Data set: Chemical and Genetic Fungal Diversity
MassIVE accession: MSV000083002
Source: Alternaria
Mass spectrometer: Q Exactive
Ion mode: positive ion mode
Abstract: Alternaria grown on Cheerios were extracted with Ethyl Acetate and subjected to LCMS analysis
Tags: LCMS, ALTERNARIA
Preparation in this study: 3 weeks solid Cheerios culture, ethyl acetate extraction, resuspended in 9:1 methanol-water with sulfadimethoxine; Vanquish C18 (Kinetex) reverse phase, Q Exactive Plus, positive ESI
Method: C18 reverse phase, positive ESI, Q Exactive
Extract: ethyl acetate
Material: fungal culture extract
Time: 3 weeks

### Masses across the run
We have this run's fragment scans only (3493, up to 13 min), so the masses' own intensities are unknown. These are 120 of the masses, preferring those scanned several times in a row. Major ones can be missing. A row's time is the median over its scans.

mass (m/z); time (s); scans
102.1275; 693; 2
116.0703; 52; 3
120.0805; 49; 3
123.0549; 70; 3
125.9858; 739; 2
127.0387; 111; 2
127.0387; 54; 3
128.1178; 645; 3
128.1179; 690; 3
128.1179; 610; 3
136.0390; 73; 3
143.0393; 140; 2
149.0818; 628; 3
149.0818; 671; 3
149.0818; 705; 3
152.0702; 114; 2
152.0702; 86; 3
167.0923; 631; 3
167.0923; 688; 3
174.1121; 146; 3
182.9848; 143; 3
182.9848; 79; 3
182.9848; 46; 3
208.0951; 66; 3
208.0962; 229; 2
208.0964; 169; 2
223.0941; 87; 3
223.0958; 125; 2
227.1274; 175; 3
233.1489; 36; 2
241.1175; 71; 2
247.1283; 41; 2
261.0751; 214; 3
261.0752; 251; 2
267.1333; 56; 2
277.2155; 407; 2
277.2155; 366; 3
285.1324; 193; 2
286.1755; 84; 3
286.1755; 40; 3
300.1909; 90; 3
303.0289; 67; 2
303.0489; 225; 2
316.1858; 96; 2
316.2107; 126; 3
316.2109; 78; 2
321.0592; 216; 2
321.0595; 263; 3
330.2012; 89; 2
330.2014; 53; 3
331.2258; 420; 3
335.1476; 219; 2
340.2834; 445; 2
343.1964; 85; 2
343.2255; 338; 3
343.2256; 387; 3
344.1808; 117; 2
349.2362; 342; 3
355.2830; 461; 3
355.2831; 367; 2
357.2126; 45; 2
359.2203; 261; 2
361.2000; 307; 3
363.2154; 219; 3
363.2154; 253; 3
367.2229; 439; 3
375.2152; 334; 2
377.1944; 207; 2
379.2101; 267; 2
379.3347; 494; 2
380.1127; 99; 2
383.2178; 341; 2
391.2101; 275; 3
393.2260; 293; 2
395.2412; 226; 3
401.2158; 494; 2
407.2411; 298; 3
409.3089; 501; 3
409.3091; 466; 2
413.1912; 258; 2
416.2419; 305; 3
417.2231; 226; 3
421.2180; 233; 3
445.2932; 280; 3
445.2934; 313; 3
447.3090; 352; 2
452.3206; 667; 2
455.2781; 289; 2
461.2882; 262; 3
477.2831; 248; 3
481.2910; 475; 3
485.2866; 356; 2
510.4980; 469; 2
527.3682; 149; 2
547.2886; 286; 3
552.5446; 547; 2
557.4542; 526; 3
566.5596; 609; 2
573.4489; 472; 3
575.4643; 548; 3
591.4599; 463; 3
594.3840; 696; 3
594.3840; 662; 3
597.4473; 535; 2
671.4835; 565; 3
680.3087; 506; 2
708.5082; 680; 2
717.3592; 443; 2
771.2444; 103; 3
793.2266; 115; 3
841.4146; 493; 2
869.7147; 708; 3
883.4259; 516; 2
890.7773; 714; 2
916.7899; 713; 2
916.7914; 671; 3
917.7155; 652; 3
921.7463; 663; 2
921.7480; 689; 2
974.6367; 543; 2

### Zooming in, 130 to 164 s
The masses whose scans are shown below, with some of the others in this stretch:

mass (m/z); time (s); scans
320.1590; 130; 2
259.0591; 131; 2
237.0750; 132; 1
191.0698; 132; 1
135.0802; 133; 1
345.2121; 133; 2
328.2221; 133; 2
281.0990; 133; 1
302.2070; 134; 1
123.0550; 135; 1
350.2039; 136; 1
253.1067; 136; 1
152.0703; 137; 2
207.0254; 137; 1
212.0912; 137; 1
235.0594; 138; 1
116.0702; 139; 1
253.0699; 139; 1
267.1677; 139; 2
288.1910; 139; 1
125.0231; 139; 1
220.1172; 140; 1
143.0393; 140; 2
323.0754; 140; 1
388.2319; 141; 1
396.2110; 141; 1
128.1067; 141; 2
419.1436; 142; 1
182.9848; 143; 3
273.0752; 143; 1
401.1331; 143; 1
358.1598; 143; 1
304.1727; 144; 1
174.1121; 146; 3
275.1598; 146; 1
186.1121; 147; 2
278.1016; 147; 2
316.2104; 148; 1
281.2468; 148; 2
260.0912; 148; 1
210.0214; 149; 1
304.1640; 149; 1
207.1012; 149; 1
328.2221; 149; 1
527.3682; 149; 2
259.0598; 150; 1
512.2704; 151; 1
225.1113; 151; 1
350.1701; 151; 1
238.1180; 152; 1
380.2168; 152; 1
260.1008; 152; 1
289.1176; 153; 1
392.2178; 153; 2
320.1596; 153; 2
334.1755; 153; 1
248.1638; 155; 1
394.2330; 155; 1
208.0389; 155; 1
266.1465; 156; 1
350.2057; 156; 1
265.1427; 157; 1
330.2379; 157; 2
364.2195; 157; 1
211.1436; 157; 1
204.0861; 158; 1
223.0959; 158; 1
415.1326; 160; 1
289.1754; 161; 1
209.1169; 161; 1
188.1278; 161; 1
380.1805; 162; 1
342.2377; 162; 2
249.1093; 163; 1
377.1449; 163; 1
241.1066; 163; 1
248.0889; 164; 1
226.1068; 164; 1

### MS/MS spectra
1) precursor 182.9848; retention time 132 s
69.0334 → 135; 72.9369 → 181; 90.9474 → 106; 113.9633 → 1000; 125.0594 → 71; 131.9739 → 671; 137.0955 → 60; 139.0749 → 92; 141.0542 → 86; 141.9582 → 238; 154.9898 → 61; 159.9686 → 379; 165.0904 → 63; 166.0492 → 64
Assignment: Reads as iron adduct ion (FeC5H7N2O2+). This scan alone may not settle the call. Confidence 0.92.

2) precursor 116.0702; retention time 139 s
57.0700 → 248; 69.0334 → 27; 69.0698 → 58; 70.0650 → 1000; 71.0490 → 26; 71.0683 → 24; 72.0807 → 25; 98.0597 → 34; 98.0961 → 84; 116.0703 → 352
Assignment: The ion is C5H10NO2+. Confidence 1.00. Class: Carboxylic acids and derivatives. May be an in-source fragment.
Peak assignments: 116.0703 = precursor | 70.0650 = C4H8N+ loss of CH2O2 | 57.0700 = C4H9+ loss of CHNO2

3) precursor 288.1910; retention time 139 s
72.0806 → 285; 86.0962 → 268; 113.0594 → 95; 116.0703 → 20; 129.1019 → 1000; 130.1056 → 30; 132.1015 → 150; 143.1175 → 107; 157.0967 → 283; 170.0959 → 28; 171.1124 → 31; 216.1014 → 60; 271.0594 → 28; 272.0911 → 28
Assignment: Ion C13H26N3O4+, likely [M+H]+ of C13H25N3O4; structure open. Confidence 0.99. Class: Carboxylic acids and derivatives.
Possible structures for C13H25N3O4 [M+H]+ (probability): 0.32 Gly-Val-Leu, CC(C)CC(NC(=O)C(NC(=O)CN)C(C)C)C(=O)O | 0.07 Gly-Val-Ile, CCC(C)C(NC(=O)C(NC(=O)CN)C(C)C)C(=O)O | 0.61 not listed
Peak assignments: 157.0967 = C7H13N2O2+ | 143.1175 = C7H15N2O+ | 132.1015 = C6H14NO2+ | 129.1019 = C6H13N2O+ | 113.0594 = C6H9O2+ | 86.0962 = C5H12N+ | 72.0806 = C4H10N+

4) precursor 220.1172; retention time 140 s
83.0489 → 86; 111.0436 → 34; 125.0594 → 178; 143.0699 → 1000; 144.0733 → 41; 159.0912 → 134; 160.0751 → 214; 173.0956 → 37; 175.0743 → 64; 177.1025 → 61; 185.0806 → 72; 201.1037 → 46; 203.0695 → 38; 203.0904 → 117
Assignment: Ion C9H18NO5+, likely [M+NH4]+ of C9H14O5; structure open. Confidence 0.97.
Peak assignments: 203.0904 = C9H15O5+ loss of NH3 | 185.0806 = C9H13O4+ loss of H2O + NH3 | 143.0699 = C7H11O3+ loss of C2H7NO2 | 125.0594 = C7H9O2+ | 83.0489 = C5H7O+

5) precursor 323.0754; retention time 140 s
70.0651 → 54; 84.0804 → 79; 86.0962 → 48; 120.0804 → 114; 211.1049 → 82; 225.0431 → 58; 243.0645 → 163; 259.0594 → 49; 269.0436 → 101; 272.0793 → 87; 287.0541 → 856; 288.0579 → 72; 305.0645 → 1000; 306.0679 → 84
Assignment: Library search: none. Formula: undetermined. Precursor loses H2O to 305.0645, 2 H2O to 287.0541, 3 H2O to 269.0436. Low-mass fragments fit 120.0804 C8H10N+, 84.0804 C5H10N+, 70.0651 C4H8N+.

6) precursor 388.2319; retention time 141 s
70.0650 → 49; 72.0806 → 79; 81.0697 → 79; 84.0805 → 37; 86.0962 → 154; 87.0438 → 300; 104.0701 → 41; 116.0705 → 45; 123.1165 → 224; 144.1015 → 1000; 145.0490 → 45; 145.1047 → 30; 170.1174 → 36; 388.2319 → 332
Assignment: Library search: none. Candidate ion formulas, none certain: C19H34NO7+, score 0.89. Under C19H34NO7+: assigned ions: 145.0490 C6H9O4+, 123.1165 C9H15+, 87.0438 C4H7O2+, 81.0697 C6H9+.

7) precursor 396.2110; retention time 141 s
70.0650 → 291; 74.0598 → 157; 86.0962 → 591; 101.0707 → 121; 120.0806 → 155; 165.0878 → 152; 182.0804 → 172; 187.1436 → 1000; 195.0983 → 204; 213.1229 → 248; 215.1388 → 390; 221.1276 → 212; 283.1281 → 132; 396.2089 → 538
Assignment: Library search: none. Formula: undetermined. Low-mass fragments fit 120.0806 C8H10N+, 101.0707 C4H9N2O+, 86.0962 C5H12N+, 74.0598 C3H8NO+, 70.0650 C4H8N+.

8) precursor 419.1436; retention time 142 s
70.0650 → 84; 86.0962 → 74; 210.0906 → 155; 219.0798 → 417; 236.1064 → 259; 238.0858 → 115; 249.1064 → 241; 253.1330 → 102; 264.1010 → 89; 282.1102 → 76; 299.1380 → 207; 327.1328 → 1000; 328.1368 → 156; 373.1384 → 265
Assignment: Ion C20H23N2O8+, likely [M+H]+ of C20H22N2O8; structure open. Confidence 0.78. Class: Carboxylic acids and derivatives.
Peak assignments: 373.1384 = C19H21N2O6+ loss of CH2O2 | 327.1328 = C18H19N2O4+ loss of C2H4O4 | 299.1380 = C17H19N2O3+ | 264.1010 = C17H14NO2+ | 253.1330 = C16H17N2O+ | 238.0858 = C15H12NO2+ | 236.1064 = C16H14NO+ | 219.0798 = C16H11O+ | 210.0906 = C14H12NO+ | 86.0962 = C5H12N+ | 70.0650 = C4H8N+

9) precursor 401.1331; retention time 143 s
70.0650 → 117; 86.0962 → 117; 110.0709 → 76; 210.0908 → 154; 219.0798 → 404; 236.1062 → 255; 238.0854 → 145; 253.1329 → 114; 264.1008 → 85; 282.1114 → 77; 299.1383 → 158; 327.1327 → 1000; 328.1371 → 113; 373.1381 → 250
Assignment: Appears at about the same time as scan 8, and together they fit one molecule, C20H22N2O8, as [M+H]+ there and [M+H-H2O]+ here. That would make the ion C20H21N2O7+.
Possible structures for C20H20N2O7 [M+H]+ (probability): 0.11 O=CNC(Cc1cccc(-c2cc(CC(NC=O)C(=O)O)ccc2O)c1)C(=O)O (in silico) | 0.89 not listed
Peak assignments: 373.1381 = C19H21N2O6+ loss of CO | 327.1327 = C18H19N2O4+ loss of C2H2O3 | 299.1383 = C17H19N2O3+ | 282.1114 = C17H16NO3+ | 264.1008 = C17H14NO2+ | 253.1329 = C16H17N2O+ | 238.0854 = C15H12NO2+ | 236.1062 = C16H14NO+ | 219.0798 = C16H11O+ | 210.0908 = C14H12NO+ | 86.0962 = C5H12N+ | 70.0650 = C4H8N+

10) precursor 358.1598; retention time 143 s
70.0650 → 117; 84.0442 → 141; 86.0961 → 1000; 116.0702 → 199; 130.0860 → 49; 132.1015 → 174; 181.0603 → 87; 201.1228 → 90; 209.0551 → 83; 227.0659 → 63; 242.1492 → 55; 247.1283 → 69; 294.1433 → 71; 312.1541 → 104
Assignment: Ion C15H24N3O7+, likely [M+H]+ of C15H23N3O7; structure open. Confidence 0.90.
Possible structures for C15H23N3O7 [M+H]+ (probability): 0.14 CCC(C)C(NC(=O)C(CC(=O)O)NC(=O)C1CCC(=O)N1)C(=O)O (in silico) | 0.86 not listed
Peak assignments: 312.1541 = C14H22N3O5+ loss of CH2O2 | 294.1433 = C14H20N3O4+ loss of CH2O2 + H2O | 247.1283 = C10H19N2O5+ | 242.1492 = C11H20N3O3+ | 227.0659 = C9H11N2O5+ | 209.0551 = C9H9N2O4+ | 201.1228 = C9H17N2O3+ | 181.0603 = C8H9N2O3+ | 132.1015 = C6H14NO2+ | 130.0860 = C6H12NO2+ | 116.0702 = C5H10NO2+ | 86.0961 = C5H12N+ | 84.0442 = C4H6NO+ | 70.0650 = C4H8N+

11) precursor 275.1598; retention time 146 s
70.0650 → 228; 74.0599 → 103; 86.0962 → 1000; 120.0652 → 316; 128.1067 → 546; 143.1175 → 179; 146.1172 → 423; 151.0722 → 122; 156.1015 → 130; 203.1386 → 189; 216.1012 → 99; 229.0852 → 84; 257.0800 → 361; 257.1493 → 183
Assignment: Best ion formula, uncertain: C12H23N2O5+. Confidence 0.61. Class: Carboxylic acids and derivatives.
Peak assignments: 257.1493 = C12H21N2O4+ loss of H2O | 203.1386 = C9H19N2O3+ loss of C3H4O2 | 156.1015 = C8H14NO2+ | 146.1172 = C7H16NO2+ | 143.1175 = C7H15N2O+ | 128.1067 = C7H14NO+ | 120.0652 = C4H10NO3+ | 86.0962 = C5H12N+ | 74.0599 = C3H8NO+ | 70.0650 = C4H8N+

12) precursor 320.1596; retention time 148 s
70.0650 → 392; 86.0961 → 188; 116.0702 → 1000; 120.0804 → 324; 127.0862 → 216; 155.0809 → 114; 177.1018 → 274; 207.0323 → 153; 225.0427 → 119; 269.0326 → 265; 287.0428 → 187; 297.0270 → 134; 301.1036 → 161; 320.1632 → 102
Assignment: Ion C16H22N3O4+, likely [M+H]+ of C16H21N3O4; structure open. Confidence 0.83.
Possible structures for C16H21N3O4 [M+H]+ (probability): 0.31 Gly-Phe-Pro, NCC(=O)NC(Cc1ccccc1)C(=O)N1CCCC1C(=O)O | 0.26 Phe-Gly-Pro, NC(Cc1ccccc1)C(=O)NCC(=O)N1CCCC1C(=O)O | 0.06 Phe-Pro-Gly, NC(Cc1ccccc1)C(=O)N1CCCC1C(=O)NCC(=O)O | 0.05 Gly-Pro-Phe, NCC(=O)N1CCCC1C(=O)NC(Cc1ccccc1)C(=O)O | 0.32 not listed
Peak assignments: 320.1632 = precursor | 177.1018 = C10H13N2O+ | 155.0809 = C7H11N2O2+ | 127.0862 = C6H11N2O+ | 120.0804 = C8H10N+ | 116.0702 = C5H10NO2+ | 86.0961 = C5H12N+ | 70.0650 = C4H8N+

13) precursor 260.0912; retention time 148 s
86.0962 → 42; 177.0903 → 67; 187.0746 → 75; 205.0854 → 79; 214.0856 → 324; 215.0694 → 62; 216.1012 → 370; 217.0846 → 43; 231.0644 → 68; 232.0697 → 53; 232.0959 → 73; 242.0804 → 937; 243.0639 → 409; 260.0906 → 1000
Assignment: Ion C14H14NO4+, likely [M+H]+ of C14H13NO4; structure open. Confidence 0.76.
Peak assignments: 260.0906 = precursor | 243.0639 = C14H11O4+ loss of NH3 | 242.0804 = C14H12NO3+ loss of H2O | 232.0959 = C13H14NO3+ loss of CO | 231.0644 = C13H11O4+ loss of CH3N | 217.0846 = C13H13O3+ loss of HNCO | 216.1012 = C13H14NO2+ loss of CO2 | 215.0694 = C13H11O3+ loss of CH3NO | 214.0856 = C13H12NO2+ loss of CH2O2 | 205.0854 = C12H13O3+ loss of C2HNO | 187.0746 = C12H11O2+ loss of C2H3NO2 | 177.0903 = C11H13O2+ loss of C3HNO2

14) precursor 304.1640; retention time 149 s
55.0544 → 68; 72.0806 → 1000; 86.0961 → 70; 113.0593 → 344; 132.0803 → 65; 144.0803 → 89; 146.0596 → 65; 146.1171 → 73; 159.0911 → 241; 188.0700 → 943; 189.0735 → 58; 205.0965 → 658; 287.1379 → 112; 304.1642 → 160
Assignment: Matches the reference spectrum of Val-trp. Formula C16H21N3O3, ion [M+H]+, structure CC(C)C(N)C(=O)NC(Cc1c[nH]c2ccccc12)C(=O)O.
Peak assignments: 304.1642 = precursor | 287.1379 = C16H19N2O3+ loss of NH3 | 205.0965 = C11H13N2O2+ from *NC(Cc1c[nH]c2ccccc12)C(=O)O | 188.0700 = C11H10NO2+ from *C(Cc1c[nH]c2ccccc12)C(=O)O | 159.0911 = C10H11N2+ tryptophan immonium | 146.0596 = C9H8NO+ | 144.0803 = C10H10N+ | 132.0803 = C9H10N+ from *Cc1c[nH]c2ccccc12 | 86.0961 = C5H12N+ | 72.0806 = C4H10N+ valine immonium | 55.0544 = C4H7+

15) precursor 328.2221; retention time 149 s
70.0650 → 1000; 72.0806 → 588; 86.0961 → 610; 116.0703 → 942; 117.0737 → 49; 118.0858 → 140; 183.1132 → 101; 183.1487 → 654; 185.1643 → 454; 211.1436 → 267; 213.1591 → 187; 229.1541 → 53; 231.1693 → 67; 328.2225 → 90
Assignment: Ion C16H30N3O4+, likely [M+H]+ of C16H29N3O4; structure open. Confidence 0.95. Class: Carboxylic acids and derivatives.
Possible structures for C16H29N3O4 [M+H]+ (probability): 0.14 Ile-Val-Pro, CCC(C)C(N)C(=O)NC(C(=O)N1CCCC1C(=O)O)C(C)C | 0.06 Leu-Val-Pro, CC(C)CC(N)C(=O)NC(C(=O)N1CCCC1C(=O)O)C(C)C | 0.06 Val-Ile-Pro, CCC(C)C(NC(=O)C(N)C(C)C)C(=O)N1CCCC1C(=O)O | 0.74 not listed
Peak assignments: 328.2225 = precursor | 231.1693 = C11H23N2O3+ loss of C5H7NO | 229.1541 = C11H21N2O3+ loss of C5H9NO | 213.1591 = C11H21N2O2+ | 211.1436 = C11H19N2O2+ | 185.1643 = C10H21N2O+ | 183.1487 = C10H19N2O+ | 183.1132 = C9H15N2O2+ | 118.0858 = C5H12NO2+ | 116.0703 = C5H10NO2+ | 86.0961 = C5H12N+ | 72.0806 = C4H10N+ | 70.0650 = C4H8N+

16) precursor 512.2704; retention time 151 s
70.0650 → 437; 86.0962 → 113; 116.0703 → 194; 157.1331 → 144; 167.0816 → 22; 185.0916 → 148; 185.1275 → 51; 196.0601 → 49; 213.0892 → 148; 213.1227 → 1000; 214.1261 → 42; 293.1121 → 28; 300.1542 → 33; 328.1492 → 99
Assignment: Ion C23H38N5O8+, likely [M+H]+ of C23H37N5O8; structure open. Confidence 0.99. Class: Polypeptides.
Possible structures for C23H37N5O8 [M+H]+ (probability): 0.09 CCC(C)C(NC(=O)C(C)N)C(=O)NC(CC(=O)O)C(=O)N1CCCC1C(=O)N1CCCC1C(=O)O (in silico) | 0.03 CC(C)CC(NC(=O)C(C)N)C(=O)NC(CC(=O)O)C(=O)N1CCCC1C(=O)N1CCCC1C(=O)O (in silico) | 0.88 not listed
Peak assignments: 328.1492 = C14H22N3O6+ | 213.1227 = C10H17N2O3+ | 213.0892 = C12H11N3O+• | 196.0601 = C9H10NO4+ | 185.1275 = C9H17N2O2+ | 185.0916 = C8H13N2O3+ | 157.1331 = C8H17N2O+ | 116.0703 = C5H10NO2+ | 86.0962 = C5H12N+ | 70.0650 = C4H8N+

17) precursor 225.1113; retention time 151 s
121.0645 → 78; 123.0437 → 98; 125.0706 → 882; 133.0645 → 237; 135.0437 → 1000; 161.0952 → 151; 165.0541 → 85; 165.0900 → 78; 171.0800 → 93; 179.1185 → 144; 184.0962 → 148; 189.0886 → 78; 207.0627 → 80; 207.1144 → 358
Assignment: Ion C12H17O4+, likely [M+H]+ of C12H16O4; structure open.

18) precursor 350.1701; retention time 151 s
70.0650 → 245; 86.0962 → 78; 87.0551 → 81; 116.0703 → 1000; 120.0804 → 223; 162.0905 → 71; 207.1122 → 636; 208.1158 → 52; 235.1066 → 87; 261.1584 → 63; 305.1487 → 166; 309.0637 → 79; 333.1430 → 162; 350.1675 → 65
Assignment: [M+H]+ of C17H23N3O5; probably Ser-Phe-Pro, NC(CO)C(=O)NC(Cc1ccccc1)C(=O)N1CCCC1C(=O)O or a near isomer. Confidence 0.72. Class: Carboxylic acids and derivatives.
Peak assignments: 350.1675 = precursor | 333.1430 = C17H21N2O5+ loss of NH3 | 305.1487 = C16H21N2O4+ loss of CH3NO | 261.1584 = C15H21N2O2+ loss of C2H3NO3 | 235.1066 = C12H15N2O3+ | 207.1122 = C11H15N2O2+ | 162.0905 = C10H12NO+ | 120.0804 = C8H10N+ | 116.0703 = C5H10NO2+ | 87.0551 = C3H7N2O+ | 86.0962 = C5H12N+ | 70.0650 = C4H8N+

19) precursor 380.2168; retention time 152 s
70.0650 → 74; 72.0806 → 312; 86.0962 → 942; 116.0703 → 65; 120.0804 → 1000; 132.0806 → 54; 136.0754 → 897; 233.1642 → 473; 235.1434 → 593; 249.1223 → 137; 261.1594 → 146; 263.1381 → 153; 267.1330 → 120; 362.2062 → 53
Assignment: Ion C19H30N3O5+, likely [M+H]+ of C19H29N3O5; structure open. Confidence 0.97. Class: Polypeptides.
Possible structures for C19H29N3O5 [M+H]+ (probability): 0.22 Ile-Phe-Thr, CCC(C)C(N)C(=O)NC(Cc1ccccc1)C(=O)NC(C(=O)O)C(C)O | 0.19 Leu-Phe-Thr, CC(C)CC(N)C(=O)NC(Cc1ccccc1)C(=O)NC(C(=O)O)C(C)O | 0.59 not listed
Peak assignments: 362.2062 = C19H28N3O4+ loss of H2O | 267.1330 = C13H19N2O4+ | 263.1381 = C14H19N2O3+ | 261.1594 = C15H21N2O2+ | 249.1223 = C13H17N2O3+ | 235.1434 = C13H19N2O2+ | 233.1642 = C14H21N2O+ | 136.0754 = C8H10NO+ | 132.0806 = C9H10N+ | 120.0804 = C8H10N+ | 116.0703 = C5H10NO2+ | 86.0962 = C5H12N+ | 72.0806 = C4H10N+ | 70.0650 = C4H8N+

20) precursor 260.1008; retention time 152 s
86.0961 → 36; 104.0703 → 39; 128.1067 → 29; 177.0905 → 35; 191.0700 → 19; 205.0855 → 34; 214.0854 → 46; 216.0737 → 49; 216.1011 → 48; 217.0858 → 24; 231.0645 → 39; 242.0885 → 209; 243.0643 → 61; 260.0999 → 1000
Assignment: Best ion formula, uncertain: C11H15N3NaO3+. Another ion of the same compound would help confirm this. Confidence 0.63.
Peak assignments: 260.0999 = precursor | 242.0885 = C11H13N3NaO2+ loss of H2O | 216.0737 = C9H11N3NaO2+ loss of C2H4O | 128.1067 = C7H14NO+ | 104.0703 = C4H10NO2+ | 86.0961 = C5H12N+

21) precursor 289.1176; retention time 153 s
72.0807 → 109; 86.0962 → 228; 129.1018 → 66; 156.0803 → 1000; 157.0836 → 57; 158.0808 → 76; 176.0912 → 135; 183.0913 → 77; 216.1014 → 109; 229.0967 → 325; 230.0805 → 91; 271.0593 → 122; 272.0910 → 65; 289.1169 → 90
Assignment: Ion C15H17N2O4+, likely [M+H]+ of C15H16N2O4; structure open. Confidence 0.80.
Peak assignments: 289.1169 = precursor | 272.0910 = C15H14NO4+ loss of NH3 | 230.0805 = C13H12NO3+ loss of C2H5NO | 229.0967 = C13H13N2O2+ loss of C2H4O2 | 216.1014 = C13H14NO2+ loss of C2H3NO2 | 183.0913 = C12H11N2+ | 158.0808 = C7H12NO3+ | 156.0803 = C11H10N+ | 86.0962 = C5H12N+ | 72.0807 = C4H10N+

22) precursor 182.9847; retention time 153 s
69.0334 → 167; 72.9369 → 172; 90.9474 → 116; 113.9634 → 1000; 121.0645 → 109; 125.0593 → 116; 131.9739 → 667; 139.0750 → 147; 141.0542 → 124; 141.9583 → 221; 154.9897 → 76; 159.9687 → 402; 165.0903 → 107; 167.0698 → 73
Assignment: Reads as iron adduct ion (FeC5H7N2O2+). This scan alone may not settle the call. Confidence 0.92.

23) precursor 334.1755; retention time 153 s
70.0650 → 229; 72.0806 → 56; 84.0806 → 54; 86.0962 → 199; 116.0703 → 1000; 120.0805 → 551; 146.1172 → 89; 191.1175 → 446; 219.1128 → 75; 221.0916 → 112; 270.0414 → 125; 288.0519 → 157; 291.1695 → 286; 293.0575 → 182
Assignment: [M+H]+ of C17H23N3O4; a weak lead is Ala-Phe-Pro, CC(N)C(=O)NC(Cc1ccccc1)C(=O)N1CCCC1C(=O)O or something close to it. Confidence 0.60.
Peak assignments: 291.1695 = C16H23N2O3+ loss of HNCO | 221.0916 = C11H13N2O3+ | 219.1128 = C12H15N2O2+ | 191.1175 = C11H15N2O+ | 146.1172 = C7H16NO2+ | 120.0805 = C8H10N+ | 116.0703 = C5H10NO2+ | 86.0962 = C5H12N+ | 84.0806 = C5H10N+ | 72.0806 = C4H10N+ | 70.0650 = C4H8N+

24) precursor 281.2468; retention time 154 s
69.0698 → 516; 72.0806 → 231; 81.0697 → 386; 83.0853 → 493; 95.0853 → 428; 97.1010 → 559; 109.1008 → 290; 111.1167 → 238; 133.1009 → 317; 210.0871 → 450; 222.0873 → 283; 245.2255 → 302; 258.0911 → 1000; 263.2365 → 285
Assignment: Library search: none. Formula: undetermined. Precursor loses H2O to 263.2365, 2 H2O to 245.2255. Low-mass fragments fit 111.1167 C8H15+, 109.1008 C8H13+, 97.1010 C7H13+, 95.0853 C7H11+, 83.0853 C6H11+, 81.0697 C6H9+, 72.0806 C4H10N+, 69.0698 C5H9+.

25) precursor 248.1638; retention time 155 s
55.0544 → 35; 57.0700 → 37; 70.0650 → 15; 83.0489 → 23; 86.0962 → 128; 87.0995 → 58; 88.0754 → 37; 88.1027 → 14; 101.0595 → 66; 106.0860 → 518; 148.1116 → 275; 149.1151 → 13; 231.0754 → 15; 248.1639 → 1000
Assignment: Best ion formula, uncertain: C15H22NO2+. Confidence 0.80.
Peak assignments: 248.1639 = precursor | 148.1116 = C10H14N+ | 106.0860 = C4H12NO2+ | 101.0595 = C5H9O2+ | 88.0754 = C4H10NO+ | 86.0962 = C5H12N+ | 83.0489 = C5H7O+ | 57.0700 = C4H9+ | 55.0544 = C4H7+

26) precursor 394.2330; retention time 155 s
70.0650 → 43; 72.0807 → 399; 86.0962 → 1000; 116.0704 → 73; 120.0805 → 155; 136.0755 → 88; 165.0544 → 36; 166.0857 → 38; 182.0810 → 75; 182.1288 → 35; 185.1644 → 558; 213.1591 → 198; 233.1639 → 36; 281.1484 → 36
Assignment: [M+H]+ of C20H31N3O5; a weak lead is Leu-Val-Tyr, CC(C)CC(N)C(=O)NC(C(=O)NC(Cc1ccc(O)cc1)C(=O)O)C(C)C or something close to it. Confidence 0.52. Class: Polypeptides.
Possible structures for C20H31N3O5 [M+H]+ (probability): 0.23 Leu-Val-Tyr, CC(C)CC(N)C(=O)NC(C(=O)NC(Cc1ccc(O)cc1)C(=O)O)C(C)C | 0.12 Ile-Val-Tyr, CCC(C)C(N)C(=O)NC(C(=O)NC(Cc1ccc(O)cc1)C(=O)O)C(C)C | 0.65 not listed
Peak assignments: 213.1591 = C11H21N2O2+ | 185.1644 = C10H21N2O+ | 182.0810 = C9H12NO3+ | 136.0755 = C8H10NO+ | 120.0805 = C8H10N+ | 116.0704 = C5H10NO2+ | 86.0962 = C5H12N+ | 72.0807 = C4H10N+ | 70.0650 = C4H8N+

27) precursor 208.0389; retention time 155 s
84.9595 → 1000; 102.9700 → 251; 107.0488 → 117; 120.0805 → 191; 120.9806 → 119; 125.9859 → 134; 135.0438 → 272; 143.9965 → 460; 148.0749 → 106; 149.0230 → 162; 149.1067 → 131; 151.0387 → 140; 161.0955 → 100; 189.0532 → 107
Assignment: Reads as calcium adduct ion (CaC7H10N3O2+). This scan alone may not settle the call. Confidence 0.79.

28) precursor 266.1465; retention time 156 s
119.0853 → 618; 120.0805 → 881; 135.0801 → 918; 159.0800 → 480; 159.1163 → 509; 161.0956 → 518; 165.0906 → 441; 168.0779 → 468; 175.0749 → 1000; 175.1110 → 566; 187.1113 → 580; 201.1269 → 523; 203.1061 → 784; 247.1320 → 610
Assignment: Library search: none. Formula: undetermined.

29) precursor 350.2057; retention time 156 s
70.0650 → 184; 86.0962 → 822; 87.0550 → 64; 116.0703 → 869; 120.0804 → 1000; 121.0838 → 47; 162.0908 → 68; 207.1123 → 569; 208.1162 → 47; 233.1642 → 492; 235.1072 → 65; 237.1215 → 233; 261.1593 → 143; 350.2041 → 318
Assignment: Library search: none. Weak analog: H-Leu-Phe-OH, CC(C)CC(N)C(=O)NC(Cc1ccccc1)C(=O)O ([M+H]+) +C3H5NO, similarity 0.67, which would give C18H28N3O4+. Candidate ion formulas, none certain: C18H28N3O4+, score 0.13. Low-mass fragments fit 120.0804 C8H10N+, 116.0703 C5H10NO2+, 87.0550 C3H7N2O+, 86.0962 C5H12N+, 70.0650 C4H8N+.

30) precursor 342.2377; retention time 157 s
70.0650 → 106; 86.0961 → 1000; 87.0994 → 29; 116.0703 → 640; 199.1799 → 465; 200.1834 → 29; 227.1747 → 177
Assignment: [M+H]+ of C17H31N3O4; a weak lead is Ile-Ile-Pro, CCC(C)C(N)C(=O)NC(C(=O)N1CCCC1C(=O)O)C(C)CC or something close to it. Confidence 0.53.
Possible structures for C17H31N3O4 [M+H]+ (probability): 0.25 Ile-Ile-Pro, CCC(C)C(N)C(=O)NC(C(=O)N1CCCC1C(=O)O)C(C)CC | 0.08 Ile-Leu-Pro, CCC(C)C(N)C(=O)NC(CC(C)C)C(=O)N1CCCC1C(=O)O | 0.05 Leu-Ile-Pro, CCC(C)C(NC(=O)C(N)CC(C)C)C(=O)N1CCCC1C(=O)O | 0.05 Leu-Leu-Pro, CC(C)CC(N)C(=O)NC(CC(C)C)C(=O)N1CCCC1C(=O)O | 0.57 not listed
Peak assignments: 227.1747 = C12H23N2O2+ | 199.1799 = C11H23N2O+ | 116.0703 = C5H10NO2+ | 86.0961 = C5H12N+ | 70.0650 = C4H8N+

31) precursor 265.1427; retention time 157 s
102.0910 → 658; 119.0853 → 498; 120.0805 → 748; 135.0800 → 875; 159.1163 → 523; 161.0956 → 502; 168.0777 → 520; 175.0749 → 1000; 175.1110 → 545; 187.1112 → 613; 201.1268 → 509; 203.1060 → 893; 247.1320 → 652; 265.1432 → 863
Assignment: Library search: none. Formula: undetermined. Precursor loses H2O to 247.1320, CH2O2 + H2O to 201.1268, C6H10O4 to 119.0853. Low-mass fragments fit 159.1163 C12H15+, 135.0800 C9H11O+, 120.0805 C8H10N+, 119.0853 C9H11+, 102.0910 C5H12NO+.

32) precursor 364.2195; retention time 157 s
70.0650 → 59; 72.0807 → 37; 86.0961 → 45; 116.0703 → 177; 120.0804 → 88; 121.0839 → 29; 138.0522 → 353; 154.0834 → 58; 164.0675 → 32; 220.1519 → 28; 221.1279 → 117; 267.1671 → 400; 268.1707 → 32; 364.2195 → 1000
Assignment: Appears at about the same time as scan 30, and the two masses fit one molecule, C17H31N3O4, as [M+H]+ there and [M+Na]+ here. [M+Na]+ of C17H31N3O4; a weak lead is Ile-Ile-Pro, CCC(C)C(N)C(=O)NC(C(=O)N1CCCC1C(=O)O)C(C)CC or something close to it. Confidence 0.52. Class: Carboxylic acids and derivatives. Another ion of the same compound would help confirm this.
Peak assignments: 364.2195 = precursor | 267.1671 = C12H24N2NaO3+ loss of C5H7NO | 221.1279 = C12H17N2O2+ | 164.0675 = C7H11NNaO2+ | 154.0834 = C6H13NNaO2+ | 138.0522 = C5H9NNaO2+ | 120.0804 = C8H10N+ | 116.0703 = C5H10NO2+ | 86.0961 = C5H12N+ | 72.0807 = C4H10N+ | 70.0650 = C4H8N+

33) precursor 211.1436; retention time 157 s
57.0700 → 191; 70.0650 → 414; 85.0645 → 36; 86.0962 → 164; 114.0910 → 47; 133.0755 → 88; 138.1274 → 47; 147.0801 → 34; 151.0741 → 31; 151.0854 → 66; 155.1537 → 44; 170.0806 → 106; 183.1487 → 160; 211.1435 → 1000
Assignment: [M+H]+ of C11H18N2O2; a weak lead is Cyclo(proline-leucine), CC(C)CC1NC(=O)C2CCCN2C1=O or something close to it. Confidence 0.63. Class: Carboxylic acids and derivatives.
Peak assignments: 211.1435 = precursor | 183.1487 = C10H19N2O+ loss of CO | 155.1537 = C9H19N2+ loss of C2O2 | 151.0854 = C8H11N2O+ loss of C3H8O | 151.0741 = C9H11O2+ loss of C2H8N2 | 147.0801 = C10H11O+ | 138.1274 = C9H16N+ loss of C2H3NO2 | 133.0755 = C8H9N2+ | 114.0910 = C6H12NO+ loss of C5H7NO | 86.0962 = C5H12N+ | 85.0645 = C5H9O+ | 70.0650 = C4H8N+ | 57.0700 = C4H9+

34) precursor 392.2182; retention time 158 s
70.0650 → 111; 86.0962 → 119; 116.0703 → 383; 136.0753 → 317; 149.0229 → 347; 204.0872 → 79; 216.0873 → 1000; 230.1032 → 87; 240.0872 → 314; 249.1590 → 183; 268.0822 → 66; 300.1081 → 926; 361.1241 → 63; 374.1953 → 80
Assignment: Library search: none. Formula: undetermined. Low-mass fragments fit 136.0753 C8H10NO+, 116.0703 C5H10NO2+, 86.0962 C5H12N+, 70.0650 C4H8N+.

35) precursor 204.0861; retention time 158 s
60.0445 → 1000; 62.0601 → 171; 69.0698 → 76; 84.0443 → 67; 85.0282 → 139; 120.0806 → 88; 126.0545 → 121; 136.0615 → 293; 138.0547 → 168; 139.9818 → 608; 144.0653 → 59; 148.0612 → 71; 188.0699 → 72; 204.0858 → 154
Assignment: Best ion formula, uncertain: C8H14NO5+. Confidence 0.77.
Peak assignments: 204.0858 = precursor | 144.0653 = C6H10NO3+ loss of C2H4O2 | 138.0547 = C7H8NO2+ | 126.0545 = C6H8NO2+ loss of C2H6O3 | 85.0282 = C4H5O2+ | 84.0443 = C4H6NO+ | 69.0698 = C5H9+ | 62.0601 = C2H8NO+ | 60.0445 = C2H6NO+

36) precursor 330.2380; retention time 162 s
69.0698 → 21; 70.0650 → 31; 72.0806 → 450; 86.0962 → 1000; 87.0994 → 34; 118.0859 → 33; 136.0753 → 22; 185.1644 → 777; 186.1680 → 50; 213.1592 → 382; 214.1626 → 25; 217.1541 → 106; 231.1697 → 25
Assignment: Ion C16H32N3O4+, likely [M+H]+ of C16H31N3O4; structure open. Confidence 1.00. Class: Polypeptides.
Possible structures for C16H31N3O4 [M+H]+ (probability): 0.11 Leu-Val-Val, CC(C)CC(N)C(=O)NC(C(=O)NC(C(=O)O)C(C)C)C(C)C | 0.05 Ile-Val-Val, CCC(C)C(N)C(=O)NC(C(=O)NC(C(=O)O)C(C)C)C(C)C | 0.05 Val-Ile-Val, CCC(C)C(NC(=O)C(N)C(C)C)C(=O)NC(C(=O)O)C(C)C | 0.03 Val-Leu-Val, CC(C)CC(NC(=O)C(N)C(C)C)C(=O)NC(C(=O)O)C(C)C | 0.76 not listed
Peak assignments: 217.1541 = C10H21N2O3+ | 213.1592 = C11H21N2O2+ | 185.1644 = C10H21N2O+ | 86.0962 = C5H12N+ | 72.0806 = C4H10N+

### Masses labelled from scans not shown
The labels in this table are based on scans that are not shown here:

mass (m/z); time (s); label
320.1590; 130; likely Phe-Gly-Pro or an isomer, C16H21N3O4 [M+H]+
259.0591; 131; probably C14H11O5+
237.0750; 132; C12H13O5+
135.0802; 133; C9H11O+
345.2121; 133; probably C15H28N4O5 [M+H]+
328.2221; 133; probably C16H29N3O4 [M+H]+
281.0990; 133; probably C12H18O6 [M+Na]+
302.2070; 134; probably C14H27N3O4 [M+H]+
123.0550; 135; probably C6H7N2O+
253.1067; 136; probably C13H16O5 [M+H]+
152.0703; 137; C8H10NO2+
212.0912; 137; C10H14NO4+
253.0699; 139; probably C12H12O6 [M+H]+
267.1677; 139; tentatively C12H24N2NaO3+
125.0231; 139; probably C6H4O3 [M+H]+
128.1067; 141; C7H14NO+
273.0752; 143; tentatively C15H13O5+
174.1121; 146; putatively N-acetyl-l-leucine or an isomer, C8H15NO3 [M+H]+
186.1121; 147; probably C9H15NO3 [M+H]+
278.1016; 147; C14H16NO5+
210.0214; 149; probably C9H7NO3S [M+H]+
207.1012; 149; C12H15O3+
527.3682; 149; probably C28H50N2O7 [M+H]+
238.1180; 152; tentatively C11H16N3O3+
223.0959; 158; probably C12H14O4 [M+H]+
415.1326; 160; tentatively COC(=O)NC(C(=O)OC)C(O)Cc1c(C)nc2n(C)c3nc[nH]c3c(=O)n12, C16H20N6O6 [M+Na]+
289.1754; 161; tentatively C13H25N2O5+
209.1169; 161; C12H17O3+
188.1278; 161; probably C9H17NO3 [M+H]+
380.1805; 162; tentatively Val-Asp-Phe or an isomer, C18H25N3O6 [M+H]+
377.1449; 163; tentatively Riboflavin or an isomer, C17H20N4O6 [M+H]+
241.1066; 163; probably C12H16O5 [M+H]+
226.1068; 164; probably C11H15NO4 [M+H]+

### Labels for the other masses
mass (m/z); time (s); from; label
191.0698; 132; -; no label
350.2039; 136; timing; probably [M+Na]+ of the molecule that gives 328.2221 (C16H29N3O4)
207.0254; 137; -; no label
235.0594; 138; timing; probably [M+H-H2O]+ of the molecule that gives 253.0699 (C12H12O6)
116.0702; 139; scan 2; C5H10NO2+
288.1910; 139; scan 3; probably C13H25N3O4 [M+H]+
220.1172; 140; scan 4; probably C9H14O5 [M+NH4]+
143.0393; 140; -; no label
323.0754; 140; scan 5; no label
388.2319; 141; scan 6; no label
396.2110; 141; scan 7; no label
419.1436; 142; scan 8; probably C20H22N2O8 [M+H]+
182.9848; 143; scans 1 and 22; probably an iron adduct ion
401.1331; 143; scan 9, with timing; probably [M+H-H2O]+ of the molecule that gives 419.1436 (C20H22N2O8)
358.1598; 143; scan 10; probably C15H23N3O7 [M+H]+
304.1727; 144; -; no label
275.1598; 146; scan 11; tentatively C12H23N2O5+
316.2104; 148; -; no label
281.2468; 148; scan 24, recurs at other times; no label (perhaps background, or a peak's tail)
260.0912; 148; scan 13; probably C14H13NO4 [M+H]+
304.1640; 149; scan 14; putatively Val-trp, C16H21N3O3 [M+H]+
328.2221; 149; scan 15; probably C16H29N3O4 [M+H]+
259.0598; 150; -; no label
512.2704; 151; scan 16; probably C23H37N5O8 [M+H]+
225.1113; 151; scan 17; probably C12H16O4 [M+H]+
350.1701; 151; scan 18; likely Ser-Phe-Pro or an isomer, C17H23N3O5 [M+H]+
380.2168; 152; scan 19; probably C19H29N3O5 [M+H]+
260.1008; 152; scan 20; tentatively C11H15N3NaO3+
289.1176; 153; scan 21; probably C15H16N2O4 [M+H]+
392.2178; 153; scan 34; no label
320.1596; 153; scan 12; probably C16H21N3O4 [M+H]+
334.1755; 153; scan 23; tentatively Ala-Phe-Pro or an isomer, C17H23N3O4 [M+H]+
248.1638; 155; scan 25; tentatively C15H22NO2+
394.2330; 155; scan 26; tentatively Leu-Val-Tyr or an isomer, C20H31N3O5 [M+H]+
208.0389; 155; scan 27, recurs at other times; probably a calcium adduct ion (perhaps background, or a peak's tail)
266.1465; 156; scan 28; no label
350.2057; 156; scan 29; no label
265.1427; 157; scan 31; no label
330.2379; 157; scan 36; probably C16H31N3O4 [M+H]+
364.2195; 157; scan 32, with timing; probably [M+Na]+ of the molecule that gives 342.2377 (tentatively Ile-Ile-Pro or an isomer)
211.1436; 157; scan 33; tentatively Cyclo(proline-leucine) or an isomer, C11H18N2O2 [M+H]+
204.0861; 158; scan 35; tentatively C8H14NO5+
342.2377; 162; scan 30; tentatively Ile-Ile-Pro or an isomer, C17H31N3O4 [M+H]+
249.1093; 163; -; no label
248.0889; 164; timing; probably [M+Na]+ of the molecule that gives 226.1068 (C11H15NO4)

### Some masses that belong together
- At 133 s, 2 masses probably come from one molecule, C16H29N3O4: 328.2221 [M+H]+ and 350.2039 [M+Na]+.
- At 139 s, 2 masses probably come from one molecule, C12H12O6: 253.0699 [M+H]+ and 235.0594 [M+H-H2O]+.
- At 142 s, 2 masses probably come from one molecule, C20H22N2O8: 419.1436 [M+H]+ and 401.1331 [M+H-H2O]+.
- At 162 s, 2 masses probably come from one molecule, tentatively Ile-Ile-Pro or an isomer (C17H31N3O4): 342.2377 [M+H]+ and 364.2195 [M+Na]+.
- At 164 s, 2 masses probably come from one molecule, C11H15NO4: 226.1068 [M+H]+ and 248.0889 [M+Na]+.